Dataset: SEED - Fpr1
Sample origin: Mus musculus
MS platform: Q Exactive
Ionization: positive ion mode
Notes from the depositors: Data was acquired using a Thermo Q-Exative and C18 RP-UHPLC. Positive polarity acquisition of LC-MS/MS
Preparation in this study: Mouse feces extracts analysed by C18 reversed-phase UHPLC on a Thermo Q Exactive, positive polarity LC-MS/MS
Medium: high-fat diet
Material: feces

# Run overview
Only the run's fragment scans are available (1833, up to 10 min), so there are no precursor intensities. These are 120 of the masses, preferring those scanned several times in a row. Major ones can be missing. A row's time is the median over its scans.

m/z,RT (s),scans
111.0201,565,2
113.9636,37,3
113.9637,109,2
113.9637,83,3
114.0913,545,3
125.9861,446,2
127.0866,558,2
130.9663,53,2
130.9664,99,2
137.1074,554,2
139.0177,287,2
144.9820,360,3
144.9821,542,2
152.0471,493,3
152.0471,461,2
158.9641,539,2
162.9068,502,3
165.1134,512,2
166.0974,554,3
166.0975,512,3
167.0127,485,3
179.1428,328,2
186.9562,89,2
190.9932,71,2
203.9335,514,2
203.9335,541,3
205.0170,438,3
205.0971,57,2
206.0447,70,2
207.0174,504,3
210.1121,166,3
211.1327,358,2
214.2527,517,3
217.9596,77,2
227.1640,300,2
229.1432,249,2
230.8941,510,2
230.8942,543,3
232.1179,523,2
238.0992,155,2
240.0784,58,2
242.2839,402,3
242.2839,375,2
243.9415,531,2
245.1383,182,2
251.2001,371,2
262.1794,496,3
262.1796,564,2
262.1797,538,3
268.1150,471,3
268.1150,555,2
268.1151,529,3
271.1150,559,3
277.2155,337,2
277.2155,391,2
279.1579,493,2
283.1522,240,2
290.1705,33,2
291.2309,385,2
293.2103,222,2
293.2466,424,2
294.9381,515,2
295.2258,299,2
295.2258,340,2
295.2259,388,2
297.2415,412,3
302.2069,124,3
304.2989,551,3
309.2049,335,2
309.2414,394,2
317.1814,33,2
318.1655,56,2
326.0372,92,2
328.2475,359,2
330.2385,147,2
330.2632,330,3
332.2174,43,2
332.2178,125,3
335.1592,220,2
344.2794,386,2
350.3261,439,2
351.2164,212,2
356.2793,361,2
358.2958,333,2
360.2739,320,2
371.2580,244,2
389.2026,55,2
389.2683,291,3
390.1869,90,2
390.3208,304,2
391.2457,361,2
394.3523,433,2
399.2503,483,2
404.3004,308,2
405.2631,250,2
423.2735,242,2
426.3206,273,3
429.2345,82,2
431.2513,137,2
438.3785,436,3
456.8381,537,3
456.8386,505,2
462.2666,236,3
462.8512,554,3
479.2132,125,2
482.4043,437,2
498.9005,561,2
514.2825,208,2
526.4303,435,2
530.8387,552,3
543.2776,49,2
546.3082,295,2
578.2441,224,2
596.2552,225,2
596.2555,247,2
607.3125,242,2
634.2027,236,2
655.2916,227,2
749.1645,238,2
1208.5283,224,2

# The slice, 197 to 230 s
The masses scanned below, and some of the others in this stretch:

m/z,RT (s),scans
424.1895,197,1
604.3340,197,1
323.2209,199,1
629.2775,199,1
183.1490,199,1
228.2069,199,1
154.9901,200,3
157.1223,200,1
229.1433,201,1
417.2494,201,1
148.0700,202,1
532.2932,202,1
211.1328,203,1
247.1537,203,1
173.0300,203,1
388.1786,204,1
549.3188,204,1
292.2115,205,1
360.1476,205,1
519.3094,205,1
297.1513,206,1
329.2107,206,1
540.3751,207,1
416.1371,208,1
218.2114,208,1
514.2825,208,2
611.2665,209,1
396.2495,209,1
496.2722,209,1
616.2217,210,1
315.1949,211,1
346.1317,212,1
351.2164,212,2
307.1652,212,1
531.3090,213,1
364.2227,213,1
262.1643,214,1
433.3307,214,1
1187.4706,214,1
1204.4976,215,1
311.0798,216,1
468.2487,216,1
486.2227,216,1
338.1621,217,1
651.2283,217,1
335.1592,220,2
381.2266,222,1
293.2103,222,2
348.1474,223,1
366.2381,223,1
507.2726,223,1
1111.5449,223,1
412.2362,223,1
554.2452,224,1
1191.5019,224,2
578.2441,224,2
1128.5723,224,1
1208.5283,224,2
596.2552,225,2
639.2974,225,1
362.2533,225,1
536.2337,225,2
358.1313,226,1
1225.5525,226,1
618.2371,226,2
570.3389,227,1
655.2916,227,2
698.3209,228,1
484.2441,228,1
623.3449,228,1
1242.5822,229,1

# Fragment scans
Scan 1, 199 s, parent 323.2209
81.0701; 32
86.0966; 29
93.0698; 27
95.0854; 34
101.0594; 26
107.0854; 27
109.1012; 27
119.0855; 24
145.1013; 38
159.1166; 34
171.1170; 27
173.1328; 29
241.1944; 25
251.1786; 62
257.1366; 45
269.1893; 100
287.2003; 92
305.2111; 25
Precursor loses H2O to 305.2111, 2 H2O to 287.2003, 3 H2O to 269.1893. Low-mass fragments fit 173.1328 C13H17+, 159.1166 C12H15+, 145.1013 C11H13+, 119.0855 C9H11+, 109.1012 C8H13+, 107.0854 C8H11+, 101.0594 C5H9O2+, 95.0854 C7H11+, 93.0698 C7H9+, 86.0966 C5H12N+, 81.0701 C6H9+. No formula scored well. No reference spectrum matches.

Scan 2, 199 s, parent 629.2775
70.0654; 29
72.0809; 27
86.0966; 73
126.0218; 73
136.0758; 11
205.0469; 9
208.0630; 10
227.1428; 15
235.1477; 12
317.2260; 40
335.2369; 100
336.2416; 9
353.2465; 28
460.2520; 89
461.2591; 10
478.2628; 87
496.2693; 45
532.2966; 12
Best ion formula, uncertain: C26H49N2O11S2+.
Annotated peaks: 70.0654 C4H8N+; 72.0809 C4H10N+; 86.0966 C5H12N+; 126.0218 C2H8NO3S+; 136.0758 C8H10NO+; 205.0469 C7H13N2OS2+; 227.1428 C16H19O+; 478.2628 C22H40NO10+

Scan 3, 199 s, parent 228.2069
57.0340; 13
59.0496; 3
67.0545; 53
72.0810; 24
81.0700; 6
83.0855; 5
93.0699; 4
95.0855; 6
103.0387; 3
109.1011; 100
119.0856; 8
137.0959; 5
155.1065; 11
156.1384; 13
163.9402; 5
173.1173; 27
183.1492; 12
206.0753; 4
Best ion formula, uncertain: C12H26N3O+. This scan alone may not settle the call.
Annotated peaks: 57.0340 C3H5O+; 67.0545 C5H7+; 72.0810 C4H10N+; 81.0700 C6H9+; 83.0855 C6H11+; 93.0699 C7H9+; 95.0855 C7H11+; 109.1011 C8H13+; 119.0856 C9H11+; 156.1384 C9H18NO+; 183.1492 C10H19N2O+

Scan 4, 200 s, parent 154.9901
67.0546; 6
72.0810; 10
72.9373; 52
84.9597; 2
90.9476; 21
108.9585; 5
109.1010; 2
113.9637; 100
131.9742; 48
Likely inorganic or metal-containing ion.

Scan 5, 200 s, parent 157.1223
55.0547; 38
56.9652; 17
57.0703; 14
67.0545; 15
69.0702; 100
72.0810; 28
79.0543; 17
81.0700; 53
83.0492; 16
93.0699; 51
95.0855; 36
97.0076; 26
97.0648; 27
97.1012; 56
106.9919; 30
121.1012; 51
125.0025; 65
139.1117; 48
[M+H]+ of C9H16O2; a weak lead is Delta-nonalactone, CCCCC1CCCC(=O)O1 or something close to it. Class: Lactones.
Annotated peaks: 55.0547 C4H7+; 57.0703 C4H9+; 67.0545 C5H7+; 69.0702 C5H9+; 79.0543 C6H7+; 81.0700 C6H9+; 83.0492 C5H7O+; 93.0699 C7H9+; 95.0855 C7H11+; 97.0648 C6H9O+; 97.1012 C7H13+; 121.1012 C9H13+; 139.1117 C9H15O+
Possible structures for C9H16O2 [M+H]+ (probability): 28% Delta-nonalactone, CCCCC1CCCC(=O)O1; 14% -Nonanolactone, CCCCCC1CCC(=O)O1; 5% 3-Methyl-4-octanolide, CCCCC1OC(=O)CC1C; 3% 4-Hydroxynonenal, CCCCCC(O)C=CC=O; 50% other

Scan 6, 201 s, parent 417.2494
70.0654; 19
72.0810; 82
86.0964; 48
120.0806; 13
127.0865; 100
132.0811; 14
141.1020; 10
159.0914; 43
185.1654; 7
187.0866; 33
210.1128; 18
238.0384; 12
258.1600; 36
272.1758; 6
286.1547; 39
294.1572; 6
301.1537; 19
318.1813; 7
[M+H]+ of C22H32N4O4; a weak lead is CC(C)CC(NC(=O)C(N)C(C)C)C(=O)NC(Cc1c[nH]c2ccccc12)C(=O)O or something close to it. Class: Polypeptides.
Annotated peaks: 70.0654 C4H8N+; 72.0810 C4H10N+; 86.0964 C5H12N+; 120.0806 C8H10N+; 127.0865 C6H11N2O+; 132.0811 C9H10N+; 141.1020 C7H13N2O+; 159.0914 C10H11N2+; 185.1654 C10H21N2O+; 187.0866 C11H11N2O+; 210.1128 C11H16NO3+; 258.1600 C15H20N3O+; 272.1758 C16H22N3O+; 286.1547 C16H20N3O2+; 301.1537 C17H21N2O3+; 318.1813 C17H24N3O3+
Possible structures for C22H32N4O4 [M+H]+ (probability): 14% CC(C)CC(NC(=O)C(N)C(C)C)C(=O)NC(Cc1c[nH]c2ccccc12)C(=O)O; 5% CCC(C)C(NC(=O)C(N)C(C)C)C(=O)NC(Cc1c[nH]c2ccccc12)C(=O)O; 81% other

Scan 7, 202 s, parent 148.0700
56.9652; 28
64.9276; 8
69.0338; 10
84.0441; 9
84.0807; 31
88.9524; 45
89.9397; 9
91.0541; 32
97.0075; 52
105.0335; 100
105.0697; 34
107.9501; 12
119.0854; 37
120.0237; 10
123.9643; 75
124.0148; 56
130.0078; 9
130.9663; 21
No formula scored well. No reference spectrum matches.

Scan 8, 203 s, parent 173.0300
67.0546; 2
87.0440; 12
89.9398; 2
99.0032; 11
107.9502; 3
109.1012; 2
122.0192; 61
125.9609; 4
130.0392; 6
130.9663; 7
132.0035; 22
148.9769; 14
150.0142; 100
Likely inorganic or metal-containing ion. This scan alone may not settle the call.

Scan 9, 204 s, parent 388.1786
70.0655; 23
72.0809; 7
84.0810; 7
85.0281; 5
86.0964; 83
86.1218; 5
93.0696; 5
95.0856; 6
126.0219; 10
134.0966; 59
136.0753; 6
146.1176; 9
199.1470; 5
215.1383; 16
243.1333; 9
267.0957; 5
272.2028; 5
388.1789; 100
[M+H]+ of C21H26ClN3O2, probably Acranil, CCN(CC)CC(O)CNc1c2ccc(Cl)cc2nc2ccc(OC)cc12.
Annotated peaks: 70.0655 C4H8N+; 72.0809 C4H10N+ (piece *N(CC)CC); 84.0810 C5H10N+; 85.0281 C4H5O2+; 86.0964 C5H12N+ (piece *CN(CC)CC); 93.0696 C7H9+; 95.0856 C7H11+; 134.0966 C9H12N+; 136.0753 C8H10NO+; 146.1176 C7H16NO2+; 388.1789 C21H27ClN3O2+ precursor
Possible structures for C21H26ClN3O2 [M+H]+ (probability): 76% Acranil, CCN(CC)CC(O)CNc1c2ccc(Cl)cc2nc2ccc(OC)cc12; 24% other

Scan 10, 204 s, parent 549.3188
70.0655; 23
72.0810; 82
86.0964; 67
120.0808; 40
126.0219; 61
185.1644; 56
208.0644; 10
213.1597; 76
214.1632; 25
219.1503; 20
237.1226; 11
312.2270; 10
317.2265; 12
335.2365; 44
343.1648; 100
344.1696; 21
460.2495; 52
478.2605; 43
Best ion formula, uncertain: C26H49N2O8S+. Class: Steroids and steroid derivatives. This scan alone may not settle the call.
Annotated peaks: 70.0655 C4H8N+; 72.0810 C4H10N+; 86.0964 C5H12N+; 120.0808 C8H10N+; 126.0219 C2H8NO3S+; 185.1644 C10H21N2O+; 208.0644 C7H14NO4S+; 213.1597 C11H21N2O2+; 237.1226 C12H17N2O3+; 317.2265 C16H33N2O2S+; 460.2495 C23H40O7S+•; 478.2605 C26H40NO5S+

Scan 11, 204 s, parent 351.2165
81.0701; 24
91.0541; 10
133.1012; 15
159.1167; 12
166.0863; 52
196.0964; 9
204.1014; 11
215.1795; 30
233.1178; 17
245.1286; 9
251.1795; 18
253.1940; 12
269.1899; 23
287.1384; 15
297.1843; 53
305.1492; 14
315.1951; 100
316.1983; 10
Likely formula C20H30O5 ([M+H]+, ion C20H31O5+).
Annotated peaks: 81.0701 C6H9+; 91.0541 C7H7+; 133.1012 C10H13+; 159.1167 C12H15+; 215.1795 C16H23+; 233.1178 C14H17O3+; 251.1795 C19H23+; 253.1940 C19H25+; 269.1899 C19H25O+; 297.1843 C20H25O2+; 315.1951 C20H27O3+

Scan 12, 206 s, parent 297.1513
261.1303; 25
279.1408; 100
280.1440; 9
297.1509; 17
Precursor loses H2O to 279.1408, 2 H2O to 261.1303. Ranked ion formulas (unconfirmed): C16H25O3S+ 0.89. The first would be C16H24O3S as [M+H]+. Assuming C16H25O3S+: assigned ions: 279.1408 C16H23O2S+, 261.1303 C16H21OS+. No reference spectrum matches.

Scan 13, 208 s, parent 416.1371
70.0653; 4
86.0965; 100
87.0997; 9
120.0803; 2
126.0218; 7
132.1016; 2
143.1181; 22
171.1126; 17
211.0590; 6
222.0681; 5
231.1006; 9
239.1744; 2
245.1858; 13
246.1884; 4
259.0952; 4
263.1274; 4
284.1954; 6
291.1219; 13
Likely formula C18H25NO8S ([M+H]+, ion C18H26NO8S+). This scan alone may not settle the call.
Annotated peaks: 70.0653 C4H8N+; 86.0965 C5H12N+; 126.0218 C2H8NO3S+; 231.1006 C14H15O3+; 263.1274 C15H19O4+; 291.1219 C16H19O5+
Possible structures for C18H25NO8S [M+H]+ (probability): 15% COC1=C(OC)C(=O)C(CC=C(C)CCC(=O)NCCS(=O)(=O)O)=C(C)C1=O (in silico); 85% other

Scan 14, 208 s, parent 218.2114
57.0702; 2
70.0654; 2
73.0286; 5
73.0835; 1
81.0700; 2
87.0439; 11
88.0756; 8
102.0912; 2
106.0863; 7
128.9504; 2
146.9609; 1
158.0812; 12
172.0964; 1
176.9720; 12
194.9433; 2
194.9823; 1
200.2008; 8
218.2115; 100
Ion formula C12H28NO2+; adduct and structure open. Class: Fatty Acyls.
Annotated peaks: 57.0702 C4H9+; 73.0286 C3H5O2+; 81.0700 C6H9+; 87.0439 C4H7O2+; 200.2008 C12H26NO+; 218.2115 C12H28NO2+ precursor

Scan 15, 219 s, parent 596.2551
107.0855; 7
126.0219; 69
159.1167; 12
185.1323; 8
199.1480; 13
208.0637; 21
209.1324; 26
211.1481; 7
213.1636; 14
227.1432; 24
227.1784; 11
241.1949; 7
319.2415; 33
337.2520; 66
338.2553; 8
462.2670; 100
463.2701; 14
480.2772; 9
Ion formula C26H46NO10S2+; adduct and structure open. Class: Steroids and steroid derivatives.
Annotated peaks: 107.0855 C8H11+; 126.0219 C2H8NO3S+; 159.1167 C12H15+; 185.1323 C14H17+; 199.1480 C15H19+; 208.0637 C7H14NO4S+; 209.1324 C16H17+; 211.1481 C16H19+; 213.1636 C16H21+; 227.1432 C16H19O+; 227.1784 C17H23+; 241.1949 C18H25+; 319.2415 C24H31+; 337.2520 C24H33O+

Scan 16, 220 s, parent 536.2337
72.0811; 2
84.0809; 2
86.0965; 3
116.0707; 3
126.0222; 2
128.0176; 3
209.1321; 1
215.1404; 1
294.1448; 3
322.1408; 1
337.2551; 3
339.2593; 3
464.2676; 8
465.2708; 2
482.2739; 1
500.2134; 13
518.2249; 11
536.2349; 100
Precursor loses H2O to 518.2249, 2 H2O to 500.2134. Low-mass fragments fit 116.0707 C5H10NO2+, 86.0965 C5H12N+, 84.0809 C5H10N+, 72.0811 C4H10N+. No formula scored well. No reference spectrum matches.

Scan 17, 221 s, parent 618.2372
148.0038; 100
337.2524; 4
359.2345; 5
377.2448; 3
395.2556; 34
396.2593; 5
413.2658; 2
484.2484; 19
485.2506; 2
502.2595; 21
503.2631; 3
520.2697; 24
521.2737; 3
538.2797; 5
[M+Na]+ of C26H45NO10S2; a weak lead is 3-Sulfocholyltaurine, CC(CCC(=O)NCCS(=O)(=O)O)C1CCC2C3C(O)CC4CC(OS(=O)(=O)O)CCC4(C)C3CC(O)C12C or something close to it. Class: Steroids and steroid derivatives.
Annotated peaks: 484.2484 C25H40O7S+•; 502.2595 C25H42O8S+•; 520.2697 C26H43NNaO6S+; 538.2797 C26H45NNaO7S+
Possible structures for C26H45NO10S2 [M+Na]+ (probability): 14% 3-Sulfocholyltaurine, CC(CCC(=O)NCCS(=O)(=O)O)C1CCC2C3C(O)CC4CC(OS(=O)(=O)O)CCC4(C)C3CC(O)C12C; 9% CC(CCC(=O)NCCS(=O)(=O)O)C1CCC2C3C(OS(=O)(=O)O)CC4CC(O)CCC4(C)C3CC(O)C12C; 7% CC(CCC(=O)NCCS(=O)(=O)O)C1CCC2C3C(OS(=O)(=O)O)C(O)C4CC(O)CCC4(C)C3CCC12C; 70% other

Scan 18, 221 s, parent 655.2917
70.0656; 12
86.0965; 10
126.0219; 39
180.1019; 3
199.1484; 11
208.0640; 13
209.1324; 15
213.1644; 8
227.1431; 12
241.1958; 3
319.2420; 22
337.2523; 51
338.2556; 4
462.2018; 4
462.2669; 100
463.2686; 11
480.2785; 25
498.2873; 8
Likely formula C28H47NO11S2 ([M+NH4]+, ion C28H51N2O11S2+).
Annotated peaks: 70.0656 C4H8N+; 86.0965 C5H12N+; 126.0219 C2H8NO3S+; 199.1484 C15H19+; 208.0640 C7H14NO4S+; 213.1644 C16H21+; 227.1431 C16H19O+; 462.2018 C17H36NO11S+; 462.2669 C26H40NO4S+; 498.2873 C26H44NO6S+

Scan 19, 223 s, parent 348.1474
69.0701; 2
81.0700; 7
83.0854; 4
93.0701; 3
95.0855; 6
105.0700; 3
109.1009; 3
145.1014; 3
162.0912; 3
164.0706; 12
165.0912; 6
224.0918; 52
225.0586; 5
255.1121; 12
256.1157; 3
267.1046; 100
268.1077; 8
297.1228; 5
Low-mass fragments fit 165.0912 C10H13O2+, 95.0855 C7H11+, 81.0700 C6H9+. Ranked ion formulas (unconfirmed): C15H26NO6S+ 0.25. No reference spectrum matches.

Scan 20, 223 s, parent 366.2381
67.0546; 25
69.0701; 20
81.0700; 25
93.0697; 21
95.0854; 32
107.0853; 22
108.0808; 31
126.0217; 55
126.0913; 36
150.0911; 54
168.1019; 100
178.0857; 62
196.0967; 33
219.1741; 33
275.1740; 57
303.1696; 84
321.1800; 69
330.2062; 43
Precursor loses C2H7N to 321.1800, C3H9NO2 to 275.1740. Ranked ion formulas (unconfirmed): C19H32N3O4+ 0.57. The first would be C19H31N3O4 as [M+H]+. Assuming C19H32N3O4+: fragments: 321.1800 C17H25N2O4+, 303.1696 C17H23N2O3+, 219.1741 C15H23O+, 196.0967 C10H14NO3+, 178.0857 C10H12NO2+, 168.1019 C9H14NO2+, 150.0911 C9H12NO+, 126.0913 C7H12NO+, 108.0808 C7H10N+, 107.0853 C8H11+, 95.0854 C7H11+, 93.0697 C7H9+, 81.0700 C6H9+, 69.0701 C5H9+, 67.0546 C5H7+. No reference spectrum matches.

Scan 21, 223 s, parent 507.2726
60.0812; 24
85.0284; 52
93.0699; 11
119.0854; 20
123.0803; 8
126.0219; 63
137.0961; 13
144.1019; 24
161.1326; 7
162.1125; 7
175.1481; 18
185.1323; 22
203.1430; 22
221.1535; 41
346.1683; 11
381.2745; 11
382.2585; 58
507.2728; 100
Likely formula C23H42N2O8S ([M+H]+, ion C23H43N2O8S+).
Annotated peaks: 60.0812 C3H10N+; 85.0284 C4H5O2+; 93.0699 C7H9+; 119.0854 C9H11+; 123.0803 C8H11O+; 126.0219 C2H8NO3S+; 137.0961 C9H13O+; 144.1019 C7H14NO2+; 161.1326 C12H17+; 162.1125 C7H16NO3+; 175.1481 C13H19+; 185.1323 C14H17+; 203.1430 C14H19O+; 221.1535 C14H21O2+; 346.1683 C16H28NO5S+; 381.2745 C21H37N2O4+; 382.2585 C21H36NO5+; 507.2728 C23H43N2O8S+ precursor
Possible structures for C23H42N2O8S [M+H]+ (probability): 11% C[N+](C)(C)CC(CC(=O)[O-])OC(=O)CCCCCCCC=CCCCC(=O)NCCS(=O)(=O)O (in silico); 89% other

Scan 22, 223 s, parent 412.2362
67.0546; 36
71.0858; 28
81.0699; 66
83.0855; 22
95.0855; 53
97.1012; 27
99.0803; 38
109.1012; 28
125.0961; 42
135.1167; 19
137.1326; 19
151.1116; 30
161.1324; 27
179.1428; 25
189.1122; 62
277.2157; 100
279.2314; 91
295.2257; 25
Likely formula C18H34O7S ([M+NH4]+, ion C18H38NO7S+).
Annotated peaks: 67.0546 C5H7+; 71.0858 C5H11+; 81.0699 C6H9+; 83.0855 C6H11+; 95.0855 C7H11+; 97.1012 C7H13+; 99.0803 C6H11O+; 109.1012 C8H13+; 125.0961 C8H13O+; 135.1167 C10H15+; 137.1326 C10H17+; 151.1116 C10H15O+; 161.1324 C12H17+; 179.1428 C12H19O+; 189.1122 C9H17O4+

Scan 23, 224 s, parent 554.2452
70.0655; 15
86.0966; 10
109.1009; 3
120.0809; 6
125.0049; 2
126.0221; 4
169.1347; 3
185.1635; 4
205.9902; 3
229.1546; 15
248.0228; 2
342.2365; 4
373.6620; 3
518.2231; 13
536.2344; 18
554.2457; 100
Precursor loses H2O to 536.2344, 2 H2O to 518.2231. Low-mass fragments fit 120.0809 C8H10N+, 109.1009 C8H13+, 86.0966 C5H12N+, 70.0655 C4H8N+. No formula scored well. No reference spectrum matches.

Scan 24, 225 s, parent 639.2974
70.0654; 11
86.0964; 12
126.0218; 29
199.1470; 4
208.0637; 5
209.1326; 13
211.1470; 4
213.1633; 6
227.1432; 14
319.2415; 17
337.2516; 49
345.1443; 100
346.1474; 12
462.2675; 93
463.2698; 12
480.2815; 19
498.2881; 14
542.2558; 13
Best ion formula, uncertain: C28H51N2O10S2+.
Annotated peaks: 70.0654 C4H8N+; 86.0964 C5H12N+; 126.0218 C2H8NO3S+; 208.0637 C7H14NO4S+; 213.1633 C16H21+; 227.1432 C16H19O+; 462.2675 C26H40NO4S+; 498.2881 C26H44NO6S+

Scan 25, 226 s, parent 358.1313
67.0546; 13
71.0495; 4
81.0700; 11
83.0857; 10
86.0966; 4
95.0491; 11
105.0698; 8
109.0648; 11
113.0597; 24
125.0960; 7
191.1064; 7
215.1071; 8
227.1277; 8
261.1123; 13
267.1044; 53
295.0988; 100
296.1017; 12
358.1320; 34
Ranked ion formulas (unconfirmed): C16H24NO6S+ 0.83. Assuming C16H24NO6S+: fragments: 295.0988 C15H19O4S+, 267.1044 C14H19O3S+, 261.1123 C15H17O4+, 227.1277 C12H19O4+, 215.1071 C14H15O2+, 191.1064 C12H15O2+, 125.0960 C8H13O+, 113.0597 C6H9O2+, 109.0648 C7H9O+, 105.0698 C8H9+, 95.0491 C6H7O+, 86.0966 C5H12N+, 83.0857 C6H11+, 81.0700 C6H9+, 71.0495 C4H7O+, 67.0546 C5H7+. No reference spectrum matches.

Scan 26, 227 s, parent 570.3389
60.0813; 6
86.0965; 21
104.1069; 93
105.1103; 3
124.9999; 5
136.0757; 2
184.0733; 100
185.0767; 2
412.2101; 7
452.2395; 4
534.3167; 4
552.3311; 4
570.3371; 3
Tentatively the lipid LPC 18:1;O3 (C26H52NO10P, [M+H]+).
Annotated peaks: 60.0813 C3H10N+; 86.0965 C5H12N+; 104.1069 C5H14NO+; 124.9999 C2H6O4P+; 184.0733 C5H15NO4P+; 412.2101 C17H35NO8P+; 552.3311 C26H51NO9P+; 570.3371 C26H53NO10P+ precursor

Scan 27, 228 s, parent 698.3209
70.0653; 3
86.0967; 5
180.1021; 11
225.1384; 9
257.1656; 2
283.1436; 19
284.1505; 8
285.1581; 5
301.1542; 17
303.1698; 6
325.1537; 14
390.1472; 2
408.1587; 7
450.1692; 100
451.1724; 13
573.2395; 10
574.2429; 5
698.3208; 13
Likely formula C35H47N5O8S ([M+H]+, ion C35H48N5O8S+). Class: Tetrapyrroles and derivatives.
Annotated peaks: 86.0967 C5H12N+; 180.1021 C10H14NO2+; 284.1505 C15H18N5O+; 303.1698 C17H23N2O3+; 408.1587 C19H26N3O5S+; 450.1692 C21H28N3O6S+; 698.3208 C35H48N5O8S+ precursor

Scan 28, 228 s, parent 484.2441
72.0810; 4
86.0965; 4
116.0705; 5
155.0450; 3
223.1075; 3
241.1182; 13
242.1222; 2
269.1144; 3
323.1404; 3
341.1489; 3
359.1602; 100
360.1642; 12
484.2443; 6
Best ion formula, uncertain: C26H34N3O6+.
Annotated peaks: 72.0810 C4H10N+; 86.0965 C5H12N+; 116.0705 C5H10NO2+; 241.1182 C11H17N2O4+; 359.1602 C19H23N2O5+; 484.2443 C26H34N3O6+ precursor

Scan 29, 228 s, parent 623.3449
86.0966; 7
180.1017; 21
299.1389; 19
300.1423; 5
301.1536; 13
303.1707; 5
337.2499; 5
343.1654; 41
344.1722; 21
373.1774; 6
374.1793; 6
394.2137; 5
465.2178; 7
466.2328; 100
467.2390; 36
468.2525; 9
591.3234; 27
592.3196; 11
Best ion formula, uncertain: C34H47N4O7+.
Annotated peaks: 86.0966 C5H12N+; 180.1017 C10H14NO2+; 299.1389 C17H19N2O3+; 301.1536 C17H21N2O3+; 303.1707 C17H23N2O3+; 343.1654 C19H23N2O4+; 344.1722 C19H24N2O4+•; 466.2328 C26H32N3O5+; 468.2525 C31H34NO3+

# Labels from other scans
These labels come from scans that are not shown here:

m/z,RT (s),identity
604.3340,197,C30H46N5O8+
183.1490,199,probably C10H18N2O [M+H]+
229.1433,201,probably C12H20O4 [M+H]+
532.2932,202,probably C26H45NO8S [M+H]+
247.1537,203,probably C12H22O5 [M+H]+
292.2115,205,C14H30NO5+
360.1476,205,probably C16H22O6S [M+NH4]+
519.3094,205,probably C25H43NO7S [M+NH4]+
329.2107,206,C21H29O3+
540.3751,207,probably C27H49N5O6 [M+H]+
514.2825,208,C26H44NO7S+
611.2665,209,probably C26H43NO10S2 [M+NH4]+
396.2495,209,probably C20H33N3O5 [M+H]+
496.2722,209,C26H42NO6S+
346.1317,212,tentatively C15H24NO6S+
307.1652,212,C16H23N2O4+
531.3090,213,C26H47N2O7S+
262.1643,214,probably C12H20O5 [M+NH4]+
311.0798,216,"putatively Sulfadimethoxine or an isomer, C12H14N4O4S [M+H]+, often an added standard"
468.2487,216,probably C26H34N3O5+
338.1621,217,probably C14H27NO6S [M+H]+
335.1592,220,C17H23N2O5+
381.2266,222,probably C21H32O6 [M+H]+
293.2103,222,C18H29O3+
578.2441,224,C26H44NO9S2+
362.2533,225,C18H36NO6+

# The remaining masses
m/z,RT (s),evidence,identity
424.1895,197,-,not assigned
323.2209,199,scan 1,not assigned
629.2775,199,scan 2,tentatively C26H49N2O11S2+
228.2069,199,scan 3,tentatively C12H26N3O+
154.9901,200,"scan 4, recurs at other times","probably an inorganic or metal-containing ion (perhaps background, or a peak's tail)"
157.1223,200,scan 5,"tentatively Delta-nonalactone or an isomer, C9H16O2 [M+H]+"
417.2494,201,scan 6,"tentatively CC(C)CC(NC(=O)C(N)C(C)C)C(=O)NC(Cc1c[nH]c2ccccc12)C(=O)O or an isomer, C22H32N4O4 [M+H]+"
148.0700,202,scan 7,not assigned
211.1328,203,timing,probably [M+H-2H2O]+ of the molecule that gives 247.1537 (C12H22O5)
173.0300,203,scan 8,probably an inorganic or metal-containing ion
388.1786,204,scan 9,"likely Acranil, C21H26ClN3O2 [M+H]+"
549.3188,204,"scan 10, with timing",probably [M+NH4]+ of the molecule that gives 532.2932 (C26H45NO8S)
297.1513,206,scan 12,not assigned
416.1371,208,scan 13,probably C18H25NO8S [M+H]+
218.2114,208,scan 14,C12H28NO2+
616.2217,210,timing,probably [M+Na]+ of the molecule that gives 611.2665 (C26H43NO10S2)
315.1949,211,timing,probably [M+H-2H2O]+ of the molecule that gives 351.2164 (C20H30O5)
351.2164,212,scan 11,probably C20H30O5 [M+H]+
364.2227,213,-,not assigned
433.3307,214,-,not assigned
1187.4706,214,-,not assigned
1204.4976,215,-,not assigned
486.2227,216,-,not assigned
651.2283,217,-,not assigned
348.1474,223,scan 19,not assigned
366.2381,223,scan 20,not assigned
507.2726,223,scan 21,probably C23H42N2O8S [M+H]+
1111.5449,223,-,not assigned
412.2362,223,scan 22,probably C18H34O7S [M+NH4]+
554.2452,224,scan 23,not assigned
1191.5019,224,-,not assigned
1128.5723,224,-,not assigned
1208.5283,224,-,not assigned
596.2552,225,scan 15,C26H46NO10S2+
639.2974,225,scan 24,tentatively C28H51N2O10S2+
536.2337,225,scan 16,not assigned
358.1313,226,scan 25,not assigned
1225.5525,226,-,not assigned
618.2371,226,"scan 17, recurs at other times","tentatively 3-Sulfocholyltaurine or an isomer, C26H45NO10S2 [M+Na]+ (perhaps background, or a peak's tail)"
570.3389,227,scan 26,"tentatively LPC 18:1;O3, C26H52NO10P [M+H]+"
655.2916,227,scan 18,probably C28H47NO11S2 [M+NH4]+
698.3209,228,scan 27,probably C35H47N5O8S [M+H]+
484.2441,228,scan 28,tentatively C26H34N3O6+
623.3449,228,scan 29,tentatively C34H47N4O7+
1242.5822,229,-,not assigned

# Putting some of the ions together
- At 202 s, 2 masses probably come from one molecule, C26H45NO8S: 532.2932 [M+H]+ and 549.3188 [M+NH4]+.
- At 203 s, 2 masses probably come from one molecule, C12H22O5: 247.1537 [M+H]+ and 211.1328 [M+H-2H2O]+.
- At 209 s, 2 masses probably come from one molecule, C26H43NO10S2: 611.2665 [M+NH4]+ and 616.2217 [M+Na]+.
- At 212 s, 2 masses probably come from one molecule, C20H30O5: 351.2164 [M+H]+ and 315.1949 [M+H-2H2O]+.